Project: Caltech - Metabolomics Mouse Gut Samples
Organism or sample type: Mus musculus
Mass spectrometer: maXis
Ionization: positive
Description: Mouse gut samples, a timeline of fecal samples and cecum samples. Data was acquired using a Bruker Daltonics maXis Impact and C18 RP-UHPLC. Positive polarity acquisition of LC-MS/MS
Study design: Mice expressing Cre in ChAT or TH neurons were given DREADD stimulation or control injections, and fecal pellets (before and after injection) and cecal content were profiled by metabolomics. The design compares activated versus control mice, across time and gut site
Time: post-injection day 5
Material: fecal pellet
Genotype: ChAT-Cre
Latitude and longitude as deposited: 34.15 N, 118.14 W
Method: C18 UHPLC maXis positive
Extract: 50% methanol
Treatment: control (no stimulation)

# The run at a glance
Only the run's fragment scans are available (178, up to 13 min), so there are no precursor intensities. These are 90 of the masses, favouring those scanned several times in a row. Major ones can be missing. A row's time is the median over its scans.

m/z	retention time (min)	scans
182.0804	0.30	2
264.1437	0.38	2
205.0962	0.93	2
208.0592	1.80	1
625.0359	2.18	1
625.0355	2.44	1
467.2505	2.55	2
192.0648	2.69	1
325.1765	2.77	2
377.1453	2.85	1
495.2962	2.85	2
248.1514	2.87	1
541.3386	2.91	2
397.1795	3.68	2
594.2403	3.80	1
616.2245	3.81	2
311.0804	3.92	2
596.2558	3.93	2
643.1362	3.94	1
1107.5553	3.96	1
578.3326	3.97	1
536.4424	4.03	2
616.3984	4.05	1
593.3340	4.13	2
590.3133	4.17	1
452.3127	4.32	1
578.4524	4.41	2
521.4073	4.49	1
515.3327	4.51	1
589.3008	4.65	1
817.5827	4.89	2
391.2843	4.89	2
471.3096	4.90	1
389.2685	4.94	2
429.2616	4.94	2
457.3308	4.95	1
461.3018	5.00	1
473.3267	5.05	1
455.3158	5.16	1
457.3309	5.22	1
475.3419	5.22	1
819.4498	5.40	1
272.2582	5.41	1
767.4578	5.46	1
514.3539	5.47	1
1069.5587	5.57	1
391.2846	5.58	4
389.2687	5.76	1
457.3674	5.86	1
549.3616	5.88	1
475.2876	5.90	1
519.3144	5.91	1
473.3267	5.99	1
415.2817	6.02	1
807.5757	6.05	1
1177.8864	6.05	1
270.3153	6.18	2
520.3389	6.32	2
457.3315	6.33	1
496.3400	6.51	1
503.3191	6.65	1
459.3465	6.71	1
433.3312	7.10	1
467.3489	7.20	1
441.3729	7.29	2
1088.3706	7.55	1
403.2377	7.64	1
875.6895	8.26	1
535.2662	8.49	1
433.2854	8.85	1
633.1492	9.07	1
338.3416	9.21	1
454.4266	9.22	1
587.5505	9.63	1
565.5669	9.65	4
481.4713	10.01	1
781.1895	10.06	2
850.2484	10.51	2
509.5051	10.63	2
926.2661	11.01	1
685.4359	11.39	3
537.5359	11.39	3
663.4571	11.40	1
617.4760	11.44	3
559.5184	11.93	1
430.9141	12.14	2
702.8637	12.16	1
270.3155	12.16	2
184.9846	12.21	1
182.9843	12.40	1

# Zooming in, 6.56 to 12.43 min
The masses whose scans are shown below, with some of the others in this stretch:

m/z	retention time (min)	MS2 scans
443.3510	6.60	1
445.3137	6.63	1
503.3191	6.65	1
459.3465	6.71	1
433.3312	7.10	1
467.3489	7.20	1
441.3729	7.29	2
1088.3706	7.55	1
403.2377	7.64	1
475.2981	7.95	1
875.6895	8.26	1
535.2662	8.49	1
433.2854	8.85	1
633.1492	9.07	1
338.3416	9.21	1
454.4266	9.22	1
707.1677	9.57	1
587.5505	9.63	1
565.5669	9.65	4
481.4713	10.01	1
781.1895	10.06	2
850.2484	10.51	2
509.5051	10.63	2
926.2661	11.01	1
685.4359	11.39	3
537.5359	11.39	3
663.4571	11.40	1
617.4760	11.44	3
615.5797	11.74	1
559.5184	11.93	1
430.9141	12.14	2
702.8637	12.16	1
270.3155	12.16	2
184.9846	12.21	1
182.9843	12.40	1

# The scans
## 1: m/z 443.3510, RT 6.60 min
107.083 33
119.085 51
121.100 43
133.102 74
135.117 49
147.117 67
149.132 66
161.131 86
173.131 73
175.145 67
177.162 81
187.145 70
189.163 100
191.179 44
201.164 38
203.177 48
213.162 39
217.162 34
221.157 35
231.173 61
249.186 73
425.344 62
Best ion formula, uncertain: C29H47O3+. A better scan would help confirm this.

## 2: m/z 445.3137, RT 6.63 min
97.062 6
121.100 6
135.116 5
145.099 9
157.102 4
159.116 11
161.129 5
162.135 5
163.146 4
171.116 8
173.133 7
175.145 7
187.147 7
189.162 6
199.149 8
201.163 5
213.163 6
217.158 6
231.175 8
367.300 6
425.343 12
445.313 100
Fragments with one fitting formula: 171.116 C13H15+, 159.116 C12H15+, 135.116 C10H15+, 121.100 C9H13+.

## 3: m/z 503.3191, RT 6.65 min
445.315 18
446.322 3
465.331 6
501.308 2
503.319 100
Ion C24H48NaO9+, likely [M+Na]+ of C24H48O9; structure open.
Peak assignments: 503.319 C24H48NaO9+ precursor; 445.315 C24H45O7+
Possible structures for C24H48O9 [M+Na]+ (probability): 0.45 CCCCCCCCCCOCCOCCOCCOCCOCCOCCOCC(=O)O; 0.55 not listed

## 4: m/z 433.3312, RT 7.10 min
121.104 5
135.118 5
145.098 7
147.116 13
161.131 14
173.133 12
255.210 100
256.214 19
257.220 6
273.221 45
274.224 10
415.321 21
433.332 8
Best ion formula, uncertain: C27H45O4+. This spectrum alone may not be enough to confirm it.
Peak assignments: 433.332 C27H45O4+ precursor; 255.210 C19H27+; 161.131 C12H17+; 147.116 C11H15+

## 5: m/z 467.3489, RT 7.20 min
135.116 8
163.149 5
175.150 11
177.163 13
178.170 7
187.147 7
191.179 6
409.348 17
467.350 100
Best ion formula, uncertain: C29H48NaO3+.
Peak assignments: 467.350 C29H48NaO3+ precursor; 191.179 C14H23+; 187.147 C14H19+; 177.163 C13H21+; 135.116 C10H15+

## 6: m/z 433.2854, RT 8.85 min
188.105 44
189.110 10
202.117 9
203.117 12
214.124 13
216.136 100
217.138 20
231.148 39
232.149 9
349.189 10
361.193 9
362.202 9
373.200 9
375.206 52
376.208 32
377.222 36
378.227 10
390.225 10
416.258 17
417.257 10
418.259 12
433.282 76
[M+H]+ of C28H36N2O2, probably CCOc1ccc2c(c1)C(C)=CC(C)(C)N2c1cc(OCC)cc2c1NC(C)(C)C=C2C.
Peak assignments: 433.282 C28H37N2O2+ precursor; 418.259 C27H34N2O2+•; 377.222 C24H29N2O2+ (loss of C4H8); 375.206 C24H27N2O2+ (loss of C4H10); 349.189 C22H25N2O2+ (loss of C6H12); 231.148 C14H19N2O+; 216.136 C14H18NO+; 203.117 C12H15N2O+
Possible structures for C28H36N2O2 [M+H]+ (probability): 0.71 CCOc1ccc2c(c1)C(C)=CC(C)(C)N2c1cc(OCC)cc2c1NC(C)(C)C=C2C; 0.29 not listed

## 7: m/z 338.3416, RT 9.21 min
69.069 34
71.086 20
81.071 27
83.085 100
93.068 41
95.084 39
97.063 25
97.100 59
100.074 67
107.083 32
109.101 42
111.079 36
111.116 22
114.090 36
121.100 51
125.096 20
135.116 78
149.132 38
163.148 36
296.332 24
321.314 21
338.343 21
Ion C22H44NO+, likely [M+H]+ of C22H43NO; structure open.
Peak assignments: 338.343 C22H44NO+ precursor; 321.314 C22H41O+ (loss of NH3); 149.132 C11H17+; 135.116 C10H15+; 121.100 C9H13+; 114.090 C6H12NO+; 111.116 C8H15+; 111.079 C7H11O+; 109.101 C8H13+; 100.074 C5H10NO+; 97.100 C7H13+; 95.084 C7H11+; 83.085 C6H11+; 71.086 C5H11+; 69.069 C5H9+

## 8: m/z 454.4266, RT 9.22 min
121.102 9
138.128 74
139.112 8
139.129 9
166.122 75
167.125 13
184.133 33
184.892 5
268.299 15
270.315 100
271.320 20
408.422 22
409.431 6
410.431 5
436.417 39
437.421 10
Tentatively 10-(octadecylamino)-10-oxodecanoic acid, CCCCCCCCCCCCCCCCCCNC(=O)CCCCCCCCC(=O)O or a related isomer (C28H55NO3, [M+H]+). Class: Fatty Acyls.
Peak assignments: 270.315 C18H40N+; 268.299 C18H38N+; 184.133 C10H18NO2+; 166.122 C10H16NO+; 138.128 C9H16N+

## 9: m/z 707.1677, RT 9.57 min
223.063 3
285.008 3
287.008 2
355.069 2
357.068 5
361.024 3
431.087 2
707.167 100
Reads as siloxane background ion. A better scan would help confirm this.

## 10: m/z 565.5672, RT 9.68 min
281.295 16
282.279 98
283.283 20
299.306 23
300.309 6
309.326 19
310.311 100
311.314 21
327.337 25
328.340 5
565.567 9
Best ion formula, uncertain: C36H73N2O2+. This spectrum alone may not be enough to confirm it.

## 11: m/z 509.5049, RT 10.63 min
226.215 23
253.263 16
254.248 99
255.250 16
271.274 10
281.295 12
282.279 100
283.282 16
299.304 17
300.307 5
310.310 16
Tentatively N-[2-(tetradecanoylamino)ethyl]hexadecanamide, CCCCCCCCCCCCCCCC(=O)NCCNC(=O)CCCCCCCCCCCCC or a related isomer (C32H64N2O2, [M+H]+). Class: Fatty Acyls.
Peak assignments: 310.310 C20H40NO+; 299.304 C18H39N2O+; 282.279 C18H36NO+; 281.295 C18H37N2+; 271.274 C16H35N2O+; 253.263 C16H33N2+; 226.215 C14H28NO+

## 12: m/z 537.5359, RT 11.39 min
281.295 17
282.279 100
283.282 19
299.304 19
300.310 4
Tentatively N-[2-(hexadecanoylamino)ethyl]hexadecanamide, CCCCCCCCCCCCCCCC(=O)NCCNC(=O)CCCCCCCCCCCCCCC or a related isomer (C34H68N2O2, [M+H]+). Class: Fatty Acyls.
Peak assignments: 299.304 C18H39N2O+; 282.279 C18H36NO+

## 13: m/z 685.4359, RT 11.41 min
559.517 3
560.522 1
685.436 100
The ion is C42H63NaO4P+. Another ion of the same compound would help confirm this.

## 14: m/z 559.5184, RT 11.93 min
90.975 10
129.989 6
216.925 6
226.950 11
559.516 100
Reads as inorganic or metal-containing ion.

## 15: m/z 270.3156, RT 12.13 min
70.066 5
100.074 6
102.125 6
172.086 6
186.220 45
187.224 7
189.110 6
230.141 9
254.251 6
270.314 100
The ion is C18H40N+. A better scan would help confirm this.

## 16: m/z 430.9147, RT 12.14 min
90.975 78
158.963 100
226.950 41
Reads as salt cluster ion.

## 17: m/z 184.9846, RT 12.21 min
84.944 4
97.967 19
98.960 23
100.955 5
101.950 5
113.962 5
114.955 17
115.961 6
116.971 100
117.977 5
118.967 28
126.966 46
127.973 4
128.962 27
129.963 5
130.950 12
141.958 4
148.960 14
Reads as inorganic or metal-containing ion.

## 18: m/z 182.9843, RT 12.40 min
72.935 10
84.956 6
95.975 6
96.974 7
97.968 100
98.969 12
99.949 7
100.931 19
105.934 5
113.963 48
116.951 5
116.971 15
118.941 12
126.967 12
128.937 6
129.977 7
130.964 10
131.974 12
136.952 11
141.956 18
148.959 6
Reads as inorganic or metal-containing ion.

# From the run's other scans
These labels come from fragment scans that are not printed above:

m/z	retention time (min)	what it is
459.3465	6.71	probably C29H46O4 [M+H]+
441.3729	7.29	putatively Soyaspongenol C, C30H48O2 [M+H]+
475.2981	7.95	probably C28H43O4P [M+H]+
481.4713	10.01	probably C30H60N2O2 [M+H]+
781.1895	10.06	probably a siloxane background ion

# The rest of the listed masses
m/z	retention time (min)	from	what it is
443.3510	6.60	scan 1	tentatively C29H47O3+
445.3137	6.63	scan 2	unknown
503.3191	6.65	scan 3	probably C24H48O9 [M+Na]+
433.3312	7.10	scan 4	tentatively C27H45O4+
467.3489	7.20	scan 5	tentatively C29H48NaO3+
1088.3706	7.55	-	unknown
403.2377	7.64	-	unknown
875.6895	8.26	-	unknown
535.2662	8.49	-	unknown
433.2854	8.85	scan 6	likely CCOc1ccc2c(c1)C(C)=CC(C)(C)N2c1cc(OCC)cc2c1NC(C)(C)C=C2C, C28H36N2O2 [M+H]+, usually a lab contaminant
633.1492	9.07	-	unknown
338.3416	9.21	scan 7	probably C22H43NO [M+H]+
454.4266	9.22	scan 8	tentatively 10-(octadecylamino)-10-oxodecanoic acid or an isomer, C28H55NO3 [M+H]+, usually a lab contaminant
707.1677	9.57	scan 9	probably a siloxane background ion
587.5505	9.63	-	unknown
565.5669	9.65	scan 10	tentatively C36H73N2O2+
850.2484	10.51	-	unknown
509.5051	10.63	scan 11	tentatively N-[2-(tetradecanoylamino)ethyl]hexadecanamide or an isomer, C32H64N2O2 [M+H]+, usually a lab contaminant
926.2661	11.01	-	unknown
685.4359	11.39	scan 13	probably C42H63NaO4P+
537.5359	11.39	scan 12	tentatively N-[2-(hexadecanoylamino)ethyl]hexadecanamide or an isomer, C34H68N2O2 [M+H]+, usually a lab contaminant
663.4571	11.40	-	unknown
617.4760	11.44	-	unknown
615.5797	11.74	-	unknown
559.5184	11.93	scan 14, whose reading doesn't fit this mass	unknown
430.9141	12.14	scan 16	probably a salt cluster ion
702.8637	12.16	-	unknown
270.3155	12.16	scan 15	probably C18H40N+
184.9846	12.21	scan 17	probably an inorganic or metal-containing ion
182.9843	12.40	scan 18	probably an inorganic or metal-containing ion